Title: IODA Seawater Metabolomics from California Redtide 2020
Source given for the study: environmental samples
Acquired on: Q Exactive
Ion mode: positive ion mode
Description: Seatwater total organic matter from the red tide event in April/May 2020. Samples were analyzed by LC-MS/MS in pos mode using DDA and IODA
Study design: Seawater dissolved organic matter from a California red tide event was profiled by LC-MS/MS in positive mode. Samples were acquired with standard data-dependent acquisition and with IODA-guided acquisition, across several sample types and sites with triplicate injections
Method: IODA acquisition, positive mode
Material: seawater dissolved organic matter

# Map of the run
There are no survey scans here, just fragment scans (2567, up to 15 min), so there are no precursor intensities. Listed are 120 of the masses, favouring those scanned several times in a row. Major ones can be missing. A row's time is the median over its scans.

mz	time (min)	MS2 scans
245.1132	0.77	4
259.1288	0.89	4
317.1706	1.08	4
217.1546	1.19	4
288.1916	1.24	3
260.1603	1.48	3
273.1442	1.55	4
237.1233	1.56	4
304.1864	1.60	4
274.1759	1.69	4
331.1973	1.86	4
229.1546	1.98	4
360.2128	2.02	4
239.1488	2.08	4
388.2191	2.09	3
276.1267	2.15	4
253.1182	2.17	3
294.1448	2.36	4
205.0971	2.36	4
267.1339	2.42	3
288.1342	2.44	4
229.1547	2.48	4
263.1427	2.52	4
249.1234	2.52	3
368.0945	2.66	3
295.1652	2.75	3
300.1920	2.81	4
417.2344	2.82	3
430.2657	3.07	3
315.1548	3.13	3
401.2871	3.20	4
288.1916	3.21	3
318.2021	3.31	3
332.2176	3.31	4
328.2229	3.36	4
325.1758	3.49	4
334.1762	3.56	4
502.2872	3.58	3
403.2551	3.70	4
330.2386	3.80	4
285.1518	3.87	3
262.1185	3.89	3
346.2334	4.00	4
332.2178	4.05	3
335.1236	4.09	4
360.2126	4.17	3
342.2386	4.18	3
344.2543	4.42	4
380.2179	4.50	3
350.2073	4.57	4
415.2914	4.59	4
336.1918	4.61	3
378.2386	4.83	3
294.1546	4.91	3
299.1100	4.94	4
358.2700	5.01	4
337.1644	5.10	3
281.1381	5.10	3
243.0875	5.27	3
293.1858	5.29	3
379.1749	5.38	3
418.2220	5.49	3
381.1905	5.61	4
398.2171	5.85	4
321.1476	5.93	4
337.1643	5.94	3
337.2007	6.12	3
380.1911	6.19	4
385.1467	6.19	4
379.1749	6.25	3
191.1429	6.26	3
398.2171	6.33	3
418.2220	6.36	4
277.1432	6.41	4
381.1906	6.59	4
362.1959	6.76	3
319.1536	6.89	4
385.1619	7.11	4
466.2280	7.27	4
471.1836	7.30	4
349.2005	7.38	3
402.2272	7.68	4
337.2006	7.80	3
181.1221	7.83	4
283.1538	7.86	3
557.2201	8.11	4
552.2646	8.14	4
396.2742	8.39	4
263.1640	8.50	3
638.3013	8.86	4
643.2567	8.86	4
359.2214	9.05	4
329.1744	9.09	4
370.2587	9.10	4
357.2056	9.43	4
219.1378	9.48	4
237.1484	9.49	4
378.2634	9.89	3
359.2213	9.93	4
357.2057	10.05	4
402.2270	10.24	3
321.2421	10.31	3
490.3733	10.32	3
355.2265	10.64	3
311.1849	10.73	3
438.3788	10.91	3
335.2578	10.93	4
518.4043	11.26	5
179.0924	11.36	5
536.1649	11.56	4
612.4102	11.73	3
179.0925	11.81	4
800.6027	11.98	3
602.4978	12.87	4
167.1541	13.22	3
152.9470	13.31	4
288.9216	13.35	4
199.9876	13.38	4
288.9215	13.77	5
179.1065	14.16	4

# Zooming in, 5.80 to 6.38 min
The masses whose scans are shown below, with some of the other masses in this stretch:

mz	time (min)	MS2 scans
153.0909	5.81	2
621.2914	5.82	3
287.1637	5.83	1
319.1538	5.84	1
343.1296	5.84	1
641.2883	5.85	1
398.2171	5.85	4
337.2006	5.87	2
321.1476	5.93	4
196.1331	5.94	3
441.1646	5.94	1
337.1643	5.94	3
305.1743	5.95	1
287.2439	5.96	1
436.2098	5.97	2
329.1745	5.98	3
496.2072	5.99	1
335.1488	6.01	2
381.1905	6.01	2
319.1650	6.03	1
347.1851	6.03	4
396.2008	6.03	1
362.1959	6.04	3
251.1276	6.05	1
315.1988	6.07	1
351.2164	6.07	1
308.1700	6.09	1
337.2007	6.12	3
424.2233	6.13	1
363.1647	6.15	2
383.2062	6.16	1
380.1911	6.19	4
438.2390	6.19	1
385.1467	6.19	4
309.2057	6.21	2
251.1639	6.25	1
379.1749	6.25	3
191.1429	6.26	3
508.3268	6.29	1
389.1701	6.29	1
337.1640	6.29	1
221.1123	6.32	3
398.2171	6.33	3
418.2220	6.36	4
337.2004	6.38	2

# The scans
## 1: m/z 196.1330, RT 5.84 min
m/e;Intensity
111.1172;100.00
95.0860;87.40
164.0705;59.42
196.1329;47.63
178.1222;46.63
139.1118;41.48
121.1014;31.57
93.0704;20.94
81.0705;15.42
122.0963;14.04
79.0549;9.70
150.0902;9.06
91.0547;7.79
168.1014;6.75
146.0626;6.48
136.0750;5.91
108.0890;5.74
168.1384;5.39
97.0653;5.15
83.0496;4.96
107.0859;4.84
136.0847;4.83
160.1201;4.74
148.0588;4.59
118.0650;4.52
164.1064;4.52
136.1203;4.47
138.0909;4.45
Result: Composition C11H18NO2+; not identified further.
Peak assignments: 196.1329: C11H18NO2+ (precursor) | 178.1222: C11H16NO+ (H2O lost) | 168.1384: C10H18NO+ (CO lost) | 168.1014: C9H14NO2+ (C2H4 lost) | 164.1064: C10H14NO+ (CH4O lost) | 139.1118: C9H15O+ (C2H3NO lost) | 138.0909: C8H12NO+ (C3H6O lost) | 136.0750: C8H10NO+ (C3H8O lost) | 122.0963: C8H12N+ (C3H6O2 lost) | 118.0650: C8H8N+ | 111.1172: C8H15+ (C3H3NO2 lost) | 107.0859: C8H11+ (C3H7NO2 lost) | 97.0653: C6H9O+ (C5H9NO lost) | 95.0860: C7H11+ | 93.0704: C7H9+ | 91.0547: C7H7+ | 83.0496: C5H7O+ | 81.0705: C6H9+ | 79.0549: C6H7+

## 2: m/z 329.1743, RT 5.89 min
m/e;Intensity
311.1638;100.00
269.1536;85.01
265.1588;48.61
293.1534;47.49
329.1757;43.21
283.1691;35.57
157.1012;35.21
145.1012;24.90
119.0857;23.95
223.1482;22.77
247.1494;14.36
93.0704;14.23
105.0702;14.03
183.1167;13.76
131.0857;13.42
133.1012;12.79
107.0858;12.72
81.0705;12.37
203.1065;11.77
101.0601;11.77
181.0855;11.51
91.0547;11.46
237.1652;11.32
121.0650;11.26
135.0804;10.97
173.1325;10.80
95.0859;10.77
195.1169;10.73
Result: Composition C20H25O4+; not identified further.
Peak assignments: 329.1757: C20H25O4+ (precursor) | 311.1638: C20H23O3+ (H2O lost) | 293.1534: C20H21O2+ (2 H2O lost) | 283.1691: C19H23O2+ (CH2O2 lost) | 269.1536: C18H21O2+ (C2H4O2 lost) | 265.1588: C19H21O+ (CH2O2 + H2O lost) | 223.1482: C17H19+ | 203.1065: C13H15O2+ | 195.1169: C15H15+ | 183.1167: C14H15+ | 181.0855: C10H13O3+ | 173.1325: C13H17+ | 157.1012: C12H13+ | 121.0650: C8H9O+ | 119.0857: C9H11+ | 107.0858: C8H11+ | 105.0702: C8H9+ | 101.0601: C5H9O2+ | 95.0859: C7H11+ | 93.0704: C7H9+ | 91.0547: C7H7+ | 81.0705: C6H9+

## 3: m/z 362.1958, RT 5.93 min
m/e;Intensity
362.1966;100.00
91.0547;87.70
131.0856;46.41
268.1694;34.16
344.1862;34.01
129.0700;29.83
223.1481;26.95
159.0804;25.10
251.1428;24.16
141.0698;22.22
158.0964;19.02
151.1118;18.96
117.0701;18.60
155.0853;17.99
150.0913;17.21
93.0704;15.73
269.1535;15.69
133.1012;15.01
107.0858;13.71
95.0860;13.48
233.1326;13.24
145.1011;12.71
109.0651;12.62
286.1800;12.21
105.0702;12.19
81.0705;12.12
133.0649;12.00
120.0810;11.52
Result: Composition C20H28NO5+; not identified further.
Peak assignments: 362.1966: C20H28NO5+ (precursor) | 344.1862: C20H26NO4+ (H2O lost) | 286.1800: C18H24NO2+ (C2H4O3 lost) | 269.1535: C18H21O2+ (C2H7NO3 lost) | 268.1694: C18H22NO+ (C2H6O4 lost) | 251.1428: C18H19O+ | 233.1326: C18H17+ | 223.1481: C17H19+ | 159.0804: C11H11O+ | 158.0964: C11H12N+ | 155.0853: C12H11+ | 151.1118: C10H15O+ | 150.0913: C9H12NO+ | 141.0698: C11H9+ | 133.0649: C9H9O+ | 129.0700: C10H9+ | 120.0810: C8H10N+ | 117.0701: C9H9+ | 109.0651: C7H9O+ | 107.0858: C8H11+ | 105.0702: C8H9+ | 95.0860: C7H11+ | 93.0704: C7H9+ | 91.0547: C7H7+ | 81.0705: C6H9+

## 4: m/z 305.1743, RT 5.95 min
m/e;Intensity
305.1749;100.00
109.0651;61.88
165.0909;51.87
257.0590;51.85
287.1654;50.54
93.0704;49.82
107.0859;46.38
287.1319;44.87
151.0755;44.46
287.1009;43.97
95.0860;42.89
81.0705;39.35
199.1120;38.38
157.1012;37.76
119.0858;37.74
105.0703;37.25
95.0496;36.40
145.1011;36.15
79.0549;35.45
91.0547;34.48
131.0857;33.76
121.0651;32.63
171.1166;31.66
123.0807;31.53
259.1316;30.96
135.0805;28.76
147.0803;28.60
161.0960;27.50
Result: Composition C18H25O4+; not identified further.
Peak assignments: 305.1749: C18H25O4+ (precursor) | 199.1120: C14H15O+ | 171.1166: C13H15+ | 165.0909: C10H13O2+ | 161.0960: C11H13O+ | 157.1012: C12H13+ | 151.0755: C9H11O2+ | 147.0803: C10H11O+ | 123.0807: C8H11O+ | 121.0651: C8H9O+ | 119.0858: C9H11+ | 109.0651: C7H9O+ | 107.0859: C8H11+ | 105.0703: C8H9+ | 95.0860: C7H11+ | 95.0496: C6H7O+ | 93.0704: C7H9+ | 91.0547: C7H7+ | 81.0705: C6H9+ | 79.0549: C6H7+

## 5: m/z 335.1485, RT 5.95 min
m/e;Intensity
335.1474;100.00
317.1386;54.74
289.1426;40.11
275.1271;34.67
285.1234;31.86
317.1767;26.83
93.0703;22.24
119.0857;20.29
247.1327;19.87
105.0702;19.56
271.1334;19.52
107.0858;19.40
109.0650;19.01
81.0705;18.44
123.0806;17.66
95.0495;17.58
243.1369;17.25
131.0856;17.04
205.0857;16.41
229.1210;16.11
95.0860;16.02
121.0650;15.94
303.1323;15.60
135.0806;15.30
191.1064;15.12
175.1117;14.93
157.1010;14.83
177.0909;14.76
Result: Composition C18H23O6+; not identified further.
Peak assignments: 335.1474: C18H23O6+ (precursor) | 317.1386: C18H21O5+ (H2O lost) | 275.1271: C16H19O4+ (C2H4O2 lost) | 271.1334: C17H19O3+ (CH2O2 + H2O lost) | 247.1327: C15H19O3+ (C3H4O3 lost) | 205.0857: C12H13O3+ | 191.1064: C12H15O2+ | 177.0909: C11H13O2+ | 175.1117: C12H15O+ | 157.1010: C12H13+ | 123.0806: C8H11O+ | 121.0650: C8H9O+ | 119.0857: C9H11+ | 109.0650: C7H9O+ | 107.0858: C8H11+ | 105.0702: C8H9+ | 95.0860: C7H11+ | 95.0495: C6H7O+ | 93.0703: C7H9+ | 81.0705: C6H9+

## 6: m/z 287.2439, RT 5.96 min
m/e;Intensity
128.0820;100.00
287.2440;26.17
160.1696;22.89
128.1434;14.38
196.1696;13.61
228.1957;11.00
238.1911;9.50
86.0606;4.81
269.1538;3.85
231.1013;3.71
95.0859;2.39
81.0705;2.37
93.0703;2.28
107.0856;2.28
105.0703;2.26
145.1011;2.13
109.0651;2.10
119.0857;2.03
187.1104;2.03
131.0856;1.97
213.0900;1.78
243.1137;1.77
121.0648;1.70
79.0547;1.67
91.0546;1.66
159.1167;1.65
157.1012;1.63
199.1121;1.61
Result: Likely formula C14H30N4O2 ([M+H]+, ion C14H31N4O2+).
Peak assignments: 287.2440: C14H31N4O2+ (precursor) | 238.1911: C13H24N3O+ | 228.1957: C13H26NO2+ (CH5N3 lost) | 196.1696: C12H22NO+ (C2H9N3O lost) | 160.1696: C9H22NO+ | 128.1434: C8H18N+ | 128.0820: C5H10N3O+ | 86.0606: C4H8NO+

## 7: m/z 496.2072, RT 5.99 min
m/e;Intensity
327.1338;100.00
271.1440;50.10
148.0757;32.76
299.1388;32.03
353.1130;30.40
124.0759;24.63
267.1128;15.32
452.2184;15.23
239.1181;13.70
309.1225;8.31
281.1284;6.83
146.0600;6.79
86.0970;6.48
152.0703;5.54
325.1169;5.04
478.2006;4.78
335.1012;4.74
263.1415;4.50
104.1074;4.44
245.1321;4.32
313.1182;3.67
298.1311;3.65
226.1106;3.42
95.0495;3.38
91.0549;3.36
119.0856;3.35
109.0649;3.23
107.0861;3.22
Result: Likely formula C26H29N3O7 ([M+H]+, ion C26H30N3O7+).
Peak assignments: 452.2184: C25H30N3O5+ (CO2 lost) | 353.1130: C19H17N2O5+ | 327.1338: C18H19N2O4+ | 299.1388: C17H19N2O3+ | 281.1284: C17H17N2O2+ | 271.1440: C16H19N2O2+ | 267.1128: C16H15N2O2+ | 245.1321: C19H17+ | 239.1181: C15H15N2O+ | 152.0703: C8H10NO2+ | 148.0757: C9H10NO+ | 146.0600: C9H8NO+ | 124.0759: C7H10NO+ | 104.1074: C5H14NO+ | 86.0970: C5H12N+

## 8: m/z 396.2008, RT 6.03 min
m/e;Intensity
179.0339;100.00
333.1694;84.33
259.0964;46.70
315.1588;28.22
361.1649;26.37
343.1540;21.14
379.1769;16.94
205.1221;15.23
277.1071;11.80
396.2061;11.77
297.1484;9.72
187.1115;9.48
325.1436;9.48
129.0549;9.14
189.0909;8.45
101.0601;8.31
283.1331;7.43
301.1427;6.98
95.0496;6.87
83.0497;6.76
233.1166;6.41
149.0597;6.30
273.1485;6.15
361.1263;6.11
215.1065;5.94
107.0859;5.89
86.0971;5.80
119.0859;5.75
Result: Likely formula C20H26O7 ([M+NH4]+, ion C20H30NO7+).
Peak assignments: 396.2061: C20H30NO7+ (precursor) | 361.1649: C20H25O6+ (H2O + NH3 lost) | 343.1540: C20H23O5+ (2 H2O + NH3 lost) | 333.1694: C19H25O5+ (CH5NO2 lost) | 325.1436: C20H21O4+ | 315.1588: C19H23O4+ | 301.1427: C18H21O4+ | 297.1484: C19H21O3+ | 283.1331: C18H19O3+ | 277.1071: C15H17O5+ | 273.1485: C17H21O3+ | 233.1166: C14H17O3+ | 215.1065: C14H15O2+ | 205.1221: C13H17O2+ | 189.0909: C12H13O2+ | 187.1115: C13H15O+ | 179.0339: C9H7O4+ | 149.0597: C9H9O2+ | 129.0549: C6H9O3+ | 119.0859: C9H11+ | 107.0859: C8H11+ | 101.0601: C5H9O2+ | 95.0496: C6H7O+ | 83.0497: C5H7O+

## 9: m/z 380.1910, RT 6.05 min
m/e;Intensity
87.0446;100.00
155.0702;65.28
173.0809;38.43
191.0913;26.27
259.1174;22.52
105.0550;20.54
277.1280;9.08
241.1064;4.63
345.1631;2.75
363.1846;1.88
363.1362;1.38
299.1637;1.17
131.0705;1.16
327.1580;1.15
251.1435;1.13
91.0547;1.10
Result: [M+NH4]+ of C16H26O9, probably CC(O)CC(=O)OC(C)CC(=O)OC(C)CC(=O)OC(C)CC(=O)O. Likely class: Carboxylic acids and derivatives.
Candidates for C16H26O9 [M+NH4]+, with the chance of each: 0.71 CC(O)CC(=O)OC(C)CC(=O)OC(C)CC(=O)OC(C)CC(=O)O | 0.29 something else
Peak assignments: 277.1280: C12H21O7+ | 259.1174: C12H19O6+ | 191.0913: C8H15O5+ | 173.0809: C8H13O4+ | 155.0702: C8H11O3+ | 105.0550: C4H9O3+ | 87.0446: C4H7O2+

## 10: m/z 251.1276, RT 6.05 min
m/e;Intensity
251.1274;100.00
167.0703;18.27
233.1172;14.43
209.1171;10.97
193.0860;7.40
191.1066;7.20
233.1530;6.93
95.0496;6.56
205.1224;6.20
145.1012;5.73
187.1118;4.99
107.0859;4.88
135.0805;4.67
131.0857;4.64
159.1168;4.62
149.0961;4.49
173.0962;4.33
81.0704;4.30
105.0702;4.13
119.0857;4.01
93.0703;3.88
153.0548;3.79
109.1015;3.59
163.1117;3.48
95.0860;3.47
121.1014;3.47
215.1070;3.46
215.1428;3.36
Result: Best formula C14H18O4 as [M+H]+; not identified further.
Peak assignments: 251.1274: C14H19O4+ (precursor) | 233.1172: C14H17O3+ (H2O lost) | 215.1070: C14H15O2+ (2 H2O lost) | 209.1171: C12H17O3+ (C2H2O lost) | 205.1224: C13H17O2+ (CH2O2 lost) | 193.0860: C11H13O3+ (C3H6O lost) | 191.1066: C12H15O2+ (C2H4O2 lost) | 187.1118: C13H15O+ (CH2O2 + H2O lost) | 173.0962: C12H13O+ (C2H6O3 lost) | 167.0703: C9H11O3+ (C5H8O lost) | 163.1117: C11H15O+ (C3H4O3 lost) | 159.1168: C12H15+ (C2H4O4 lost) | 153.0548: C8H9O3+ (C6H10O lost) | 149.0961: C10H13O+ | 119.0857: C9H11+ | 109.1015: C8H13+ | 107.0859: C8H11+ | 105.0702: C8H9+ | 95.0860: C7H11+ | 95.0496: C6H7O+ | 93.0703: C7H9+ | 81.0704: C6H9+

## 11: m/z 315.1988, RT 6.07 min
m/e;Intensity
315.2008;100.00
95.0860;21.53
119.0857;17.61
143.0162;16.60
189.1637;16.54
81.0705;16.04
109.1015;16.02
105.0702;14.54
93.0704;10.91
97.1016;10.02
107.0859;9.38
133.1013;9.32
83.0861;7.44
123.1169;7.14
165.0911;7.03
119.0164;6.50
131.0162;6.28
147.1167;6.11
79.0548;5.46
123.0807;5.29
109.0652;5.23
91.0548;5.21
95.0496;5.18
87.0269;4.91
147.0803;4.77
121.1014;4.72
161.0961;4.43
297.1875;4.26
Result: Formula only (level 4): ion C17H31O3S+; adduct uncertain.
Peak assignments: 315.2008: C17H31O3S+ (precursor) | 297.1875: C17H29O2S+ (H2O lost) | 189.1637: C14H21+ | 165.0911: C10H13O2+ | 161.0961: C11H13O+ | 147.1167: C11H15+ | 147.0803: C10H11O+ | 143.0162: C6H7O2S+ | 131.0162: C5H7O2S+ | 123.1169: C9H15+ | 123.0807: C8H11O+ | 119.0857: C9H11+ | 119.0164: C4H7O2S+ | 109.1015: C8H13+ | 109.0652: C7H9O+ | 107.0859: C8H11+ | 105.0702: C8H9+ | 97.1016: C7H13+ | 95.0860: C7H11+ | 95.0496: C6H7O+ | 93.0704: C7H9+ | 91.0548: C7H7+ | 87.0269: C4H7S+ | 83.0861: C6H11+ | 81.0705: C6H9+ | 79.0548: C6H7+

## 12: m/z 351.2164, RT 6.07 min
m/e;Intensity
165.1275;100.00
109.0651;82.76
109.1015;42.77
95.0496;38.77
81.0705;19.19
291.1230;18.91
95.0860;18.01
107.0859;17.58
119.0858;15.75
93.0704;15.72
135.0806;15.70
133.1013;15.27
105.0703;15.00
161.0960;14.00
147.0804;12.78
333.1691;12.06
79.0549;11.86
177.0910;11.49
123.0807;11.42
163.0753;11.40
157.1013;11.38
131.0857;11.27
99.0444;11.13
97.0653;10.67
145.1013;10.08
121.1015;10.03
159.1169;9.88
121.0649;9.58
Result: Likely formula C20H30O5 ([M+H]+, ion C20H31O5+).
Peak assignments: 177.0910: C11H13O2+ | 165.1275: C11H17O+ | 163.0753: C10H11O2+ | 161.0960: C11H13O+ | 159.1169: C12H15+ | 157.1013: C12H13+ | 147.0804: C10H11O+ | 123.0807: C8H11O+ | 121.0649: C8H9O+ | 119.0858: C9H11+ | 109.1015: C8H13+ | 109.0651: C7H9O+ | 107.0859: C8H11+ | 105.0703: C8H9+ | 99.0444: C5H7O2+ | 97.0653: C6H9O+ | 95.0860: C7H11+ | 95.0496: C6H7O+ | 93.0704: C7H9+ | 81.0705: C6H9+ | 79.0549: C6H7+

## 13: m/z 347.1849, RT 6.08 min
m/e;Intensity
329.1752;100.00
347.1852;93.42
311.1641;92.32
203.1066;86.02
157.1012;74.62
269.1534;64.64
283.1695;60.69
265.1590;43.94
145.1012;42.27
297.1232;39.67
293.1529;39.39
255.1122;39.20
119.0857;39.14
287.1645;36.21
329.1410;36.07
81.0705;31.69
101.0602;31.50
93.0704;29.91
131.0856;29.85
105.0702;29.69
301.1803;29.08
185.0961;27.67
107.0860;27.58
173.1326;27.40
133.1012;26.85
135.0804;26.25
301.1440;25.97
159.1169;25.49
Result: Composition C20H27O5+; not identified further.
Peak assignments: 347.1852: C20H27O5+ (precursor) | 329.1752: C20H25O4+ (H2O lost) | 311.1641: C20H23O3+ (2 H2O lost) | 301.1803: C19H25O3+ (CH2O2 lost) | 301.1440: C18H21O4+ (C2H6O lost) | 293.1529: C20H21O2+ (3 H2O lost) | 287.1645: C18H23O3+ (C2H4O2 lost) | 283.1695: C19H23O2+ (CH2O2 + H2O lost) | 269.1534: C18H21O2+ (C2H6O3 lost) | 265.1590: C19H21O+ | 203.1066: C13H15O2+ | 185.0961: C13H13O+ | 173.1326: C13H17+ | 159.1169: C12H15+ | 157.1012: C12H13+ | 119.0857: C9H11+ | 107.0860: C8H11+ | 105.0702: C8H9+ | 101.0602: C5H9O2+ | 93.0704: C7H9+ | 81.0705: C6H9+

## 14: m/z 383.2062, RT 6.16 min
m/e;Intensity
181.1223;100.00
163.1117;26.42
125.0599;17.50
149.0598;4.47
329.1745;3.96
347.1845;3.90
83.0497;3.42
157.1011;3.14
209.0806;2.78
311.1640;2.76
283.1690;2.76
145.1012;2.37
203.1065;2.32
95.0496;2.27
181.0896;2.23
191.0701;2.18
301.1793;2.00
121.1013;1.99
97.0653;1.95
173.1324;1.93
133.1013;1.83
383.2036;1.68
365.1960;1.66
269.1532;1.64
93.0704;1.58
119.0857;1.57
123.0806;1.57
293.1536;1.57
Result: Tentative composition C20H31O7+.
Peak assignments: 383.2036: C20H31O7+ (precursor) | 181.1223: C11H17O2+ | 163.1117: C11H15O+ | 149.0598: C9H9O2+ | 125.0599: C7H9O2+

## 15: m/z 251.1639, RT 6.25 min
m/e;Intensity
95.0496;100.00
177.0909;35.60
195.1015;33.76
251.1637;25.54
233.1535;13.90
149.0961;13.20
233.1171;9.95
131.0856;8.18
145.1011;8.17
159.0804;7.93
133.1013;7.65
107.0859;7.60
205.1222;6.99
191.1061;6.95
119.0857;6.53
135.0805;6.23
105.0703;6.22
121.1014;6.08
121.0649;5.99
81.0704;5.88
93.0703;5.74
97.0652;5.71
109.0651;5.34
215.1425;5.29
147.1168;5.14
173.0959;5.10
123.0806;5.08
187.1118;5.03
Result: Likely formula C15H22O3 ([M+H]+, ion C15H23O3+).
Peak assignments: 251.1637: C15H23O3+ (precursor) | 233.1535: C15H21O2+ (H2O lost) | 215.1425: C15H19O+ (2 H2O lost) | 205.1222: C13H17O2+ (C2H6O lost) | 195.1015: C11H15O3+ (C4H8 lost) | 191.1061: C12H15O2+ (C3H8O lost) | 187.1118: C13H15O+ | 177.0909: C11H13O2+ (C4H10O lost) | 173.0959: C12H13O+ | 149.0961: C10H13O+ | 147.1168: C11H15+ | 123.0806: C8H11O+ | 121.0649: C8H9O+ | 119.0857: C9H11+ | 109.0651: C7H9O+ | 107.0859: C8H11+ | 105.0703: C8H9+ | 97.0652: C6H9O+ | 95.0496: C6H7O+ | 93.0703: C7H9+ | 81.0704: C6H9+

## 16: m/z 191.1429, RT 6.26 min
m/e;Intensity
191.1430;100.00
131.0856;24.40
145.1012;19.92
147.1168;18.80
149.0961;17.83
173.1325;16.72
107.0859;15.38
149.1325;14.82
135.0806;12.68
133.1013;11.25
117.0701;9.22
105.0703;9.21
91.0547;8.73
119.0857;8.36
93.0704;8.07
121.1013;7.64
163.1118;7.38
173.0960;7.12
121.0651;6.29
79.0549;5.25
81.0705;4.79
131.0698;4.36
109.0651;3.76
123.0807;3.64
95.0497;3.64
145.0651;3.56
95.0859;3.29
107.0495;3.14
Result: Composition C13H19O+; not identified further.
Peak assignments: 191.1430: C13H19O+ (precursor) | 173.1325: C13H17+ (H2O lost) | 163.1118: C11H15O+ (C2H4 lost) | 149.1325: C11H17+ (C2H2O lost) | 149.0961: C10H13O+ (C3H6 lost) | 147.1168: C11H15+ (C2H4O lost) | 123.0807: C8H11O+ (C5H8 lost) | 121.0651: C8H9O+ (C5H10 lost) | 119.0857: C9H11+ (C4H8O lost) | 117.0701: C9H9+ (C4H10O lost) | 109.0651: C7H9O+ (C6H10 lost) | 107.0859: C8H11+ (C5H8O lost) | 107.0495: C7H7O+ (C6H12 lost) | 105.0703: C8H9+ (C5H10O lost) | 95.0859: C7H11+ (C6H8O lost) | 95.0497: C6H7O+ (C7H12 lost) | 93.0704: C7H9+ (C6H10O lost) | 91.0547: C7H7+ | 81.0705: C6H9+ | 79.0549: C6H7+

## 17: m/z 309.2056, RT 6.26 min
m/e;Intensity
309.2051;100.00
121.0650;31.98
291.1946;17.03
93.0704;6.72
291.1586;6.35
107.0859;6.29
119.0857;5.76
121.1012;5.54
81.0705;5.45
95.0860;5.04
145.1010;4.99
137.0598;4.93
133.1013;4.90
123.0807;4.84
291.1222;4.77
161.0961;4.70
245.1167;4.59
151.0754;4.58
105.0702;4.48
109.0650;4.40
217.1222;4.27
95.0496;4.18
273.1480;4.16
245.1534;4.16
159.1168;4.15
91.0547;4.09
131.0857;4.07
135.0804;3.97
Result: Composition C18H29O4+; not identified further.
Peak assignments: 309.2051: C18H29O4+ (precursor) | 245.1534: C16H21O2+ | 161.0961: C11H13O+ | 159.1168: C12H15+ | 151.0754: C9H11O2+ | 137.0598: C8H9O2+ | 123.0807: C8H11O+ | 121.0650: C8H9O+ | 119.0857: C9H11+ | 109.0650: C7H9O+ | 107.0859: C8H11+ | 105.0702: C8H9+ | 95.0860: C7H11+ | 95.0496: C6H7O+ | 93.0704: C7H9+ | 91.0547: C7H7+ | 81.0705: C6H9+

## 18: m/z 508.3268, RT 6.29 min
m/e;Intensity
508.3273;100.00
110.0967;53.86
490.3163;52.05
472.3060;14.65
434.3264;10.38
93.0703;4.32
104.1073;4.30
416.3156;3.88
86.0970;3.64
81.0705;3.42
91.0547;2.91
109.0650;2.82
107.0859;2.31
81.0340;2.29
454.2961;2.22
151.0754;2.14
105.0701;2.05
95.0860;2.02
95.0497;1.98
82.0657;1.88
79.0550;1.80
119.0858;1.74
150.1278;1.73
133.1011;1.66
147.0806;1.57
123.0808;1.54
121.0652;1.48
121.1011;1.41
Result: Composition C28H46NO7+; not identified further.
Peak assignments: 508.3273: C28H46NO7+ (precursor) | 490.3163: C28H44NO6+ (H2O lost) | 472.3060: C28H42NO5+ (2 H2O lost) | 454.2961: C28H40NO4+ (3 H2O lost) | 434.3264: C26H44NO4+ (C2H2O3 lost) | 416.3156: C26H42NO3+ (C2H4O4 lost) | 110.0967: C7H12N+ | 109.0650: C7H9O+ | 107.0859: C8H11+ | 104.1073: C5H14NO+ | 93.0703: C7H9+ | 91.0547: C7H7+ | 86.0970: C5H12N+ | 81.0705: C6H9+ | 81.0340: C5H5O+

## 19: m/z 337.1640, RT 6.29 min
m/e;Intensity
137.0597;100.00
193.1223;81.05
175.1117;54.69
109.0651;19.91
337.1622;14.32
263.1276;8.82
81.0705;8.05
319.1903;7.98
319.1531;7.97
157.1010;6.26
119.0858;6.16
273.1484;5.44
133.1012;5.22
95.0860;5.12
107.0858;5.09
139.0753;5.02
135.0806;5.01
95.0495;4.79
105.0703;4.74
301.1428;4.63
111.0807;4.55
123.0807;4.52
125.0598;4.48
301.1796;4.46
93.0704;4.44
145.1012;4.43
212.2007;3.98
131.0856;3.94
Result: Likely formula C18H24O6 ([M+H]+, ion C18H25O6+).
Peak assignments: 337.1622: C18H25O6+ (precursor) | 301.1428: C18H21O4+ (2 H2O lost) | 273.1484: C17H21O3+ (CH2O2 + H2O lost) | 263.1276: C15H19O4+ (C3H6O2 lost) | 193.1223: C12H17O2+ | 175.1117: C12H15O+ | 157.1010: C12H13+ | 139.0753: C8H11O2+ | 137.0597: C8H9O2+ | 125.0598: C7H9O2+ | 123.0807: C8H11O+ | 119.0858: C9H11+ | 111.0807: C7H11O+ | 109.0651: C7H9O+ | 107.0858: C8H11+ | 105.0703: C8H9+ | 95.0860: C7H11+ | 95.0495: C6H7O+ | 93.0704: C7H9+ | 81.0705: C6H9+

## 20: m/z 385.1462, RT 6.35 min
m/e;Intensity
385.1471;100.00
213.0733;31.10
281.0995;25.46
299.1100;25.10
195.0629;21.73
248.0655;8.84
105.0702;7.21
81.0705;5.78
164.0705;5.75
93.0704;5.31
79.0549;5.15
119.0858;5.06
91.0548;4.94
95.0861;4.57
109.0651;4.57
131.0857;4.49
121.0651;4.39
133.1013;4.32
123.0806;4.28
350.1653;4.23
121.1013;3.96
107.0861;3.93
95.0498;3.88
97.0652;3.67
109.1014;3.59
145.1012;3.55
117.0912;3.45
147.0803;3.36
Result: This mass peaks at the same time as that of scan 9, and together they fit one molecule, C16H26O9, as [M+NH4]+ there and [M+Na]+ here. That would make the ion C16H26NaO9+.
Candidates for C16H26O9 [M+Na]+, with the chance of each: 0.46 CC(O)CC(=O)OC(C)CC(=O)OC(C)CC(=O)OC(C)CC(=O)O | 0.04 CCC(O)C(=O)OC(CC)C(=O)OC(CC)C(=O)OC(CC)C(=O)O | 0.50 something else
Peak assignments: 385.1471: C16H26NaO9+ (precursor) | 299.1100: C12H20NaO7+ (C4H6O2 lost) | 281.0995: C12H18NaO6+ | 213.0733: C8H14NaO5+ | 195.0629: C8H12NaO4+ | 147.0803: C10H11O+ | 123.0806: C8H11O+ | 121.0651: C8H9O+ | 119.0858: C9H11+ | 117.0912: C6H13O2+ | 109.1014: C8H13+ | 109.0651: C7H9O+ | 107.0861: C8H11+ | 105.0702: C8H9+ | 97.0652: C6H9O+ | 95.0861: C7H11+ | 95.0498: C6H7O+ | 93.0704: C7H9+ | 91.0548: C7H7+ | 81.0705: C6H9+ | 79.0549: C6H7+

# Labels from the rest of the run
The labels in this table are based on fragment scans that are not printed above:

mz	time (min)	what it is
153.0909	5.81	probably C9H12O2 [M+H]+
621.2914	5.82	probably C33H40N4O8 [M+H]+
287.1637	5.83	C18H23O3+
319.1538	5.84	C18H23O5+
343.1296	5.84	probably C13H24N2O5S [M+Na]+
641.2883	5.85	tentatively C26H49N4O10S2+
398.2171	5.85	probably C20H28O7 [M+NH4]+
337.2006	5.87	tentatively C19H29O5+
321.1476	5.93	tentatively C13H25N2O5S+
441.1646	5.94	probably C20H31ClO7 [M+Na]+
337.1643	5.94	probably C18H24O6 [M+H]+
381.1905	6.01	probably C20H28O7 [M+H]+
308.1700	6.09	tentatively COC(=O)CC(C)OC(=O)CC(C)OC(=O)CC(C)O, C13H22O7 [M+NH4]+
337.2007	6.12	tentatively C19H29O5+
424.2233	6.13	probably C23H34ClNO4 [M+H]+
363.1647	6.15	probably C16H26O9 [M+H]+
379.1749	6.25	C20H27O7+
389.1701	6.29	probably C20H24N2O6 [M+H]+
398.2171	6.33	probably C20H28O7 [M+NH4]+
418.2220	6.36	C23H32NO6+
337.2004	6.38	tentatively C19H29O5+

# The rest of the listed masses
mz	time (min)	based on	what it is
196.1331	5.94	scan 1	C11H18NO2+
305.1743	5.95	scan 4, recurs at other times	C18H25O4+ (perhaps background, or a peak's tail)
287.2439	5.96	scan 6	probably C14H30N4O2 [M+H]+
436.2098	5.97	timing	probably [M+NH4]+ of the molecule that gives 441.1646 (C20H31ClO7)
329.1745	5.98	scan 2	C20H25O4+
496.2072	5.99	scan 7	probably C26H29N3O7 [M+H]+
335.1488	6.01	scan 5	C18H23O6+
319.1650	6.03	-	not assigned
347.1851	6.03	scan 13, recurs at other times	C20H27O5+ (perhaps background, or a peak's tail)
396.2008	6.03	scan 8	probably C20H26O7 [M+NH4]+
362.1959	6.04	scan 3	C20H28NO5+
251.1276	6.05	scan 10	probably C14H18O4 [M+H]+
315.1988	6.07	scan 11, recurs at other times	C17H31O3S+ (perhaps background, or a peak's tail)
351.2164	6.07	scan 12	probably C20H30O5 [M+H]+
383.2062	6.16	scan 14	tentatively C20H31O7+
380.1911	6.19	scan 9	likely CC(O)CC(=O)OC(C)CC(=O)OC(C)CC(=O)OC(C)CC(=O)O, C16H26O9 [M+NH4]+
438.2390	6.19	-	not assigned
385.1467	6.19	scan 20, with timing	probably [M+Na]+ of the molecule that gives 380.1911 (C16H26O9)
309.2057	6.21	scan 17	C18H29O4+
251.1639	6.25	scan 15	probably C15H22O3 [M+H]+
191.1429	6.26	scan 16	C13H19O+
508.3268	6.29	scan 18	C28H46NO7+
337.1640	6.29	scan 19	probably C18H24O6 [M+H]+
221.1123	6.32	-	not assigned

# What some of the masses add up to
- At 5.94 min, 2 masses probably come from one molecule, C20H31ClO7: 441.1646 [M+Na]+ and 436.2098 [M+NH4]+.
- At 6.19 min, 2 masses probably come from one molecule, likely CC(O)CC(=O)OC(C)CC(=O)OC(C)CC(=O)OC(C)CC(=O)O (C16H26O9): 380.1911 [M+NH4]+ and 385.1467 [M+Na]+.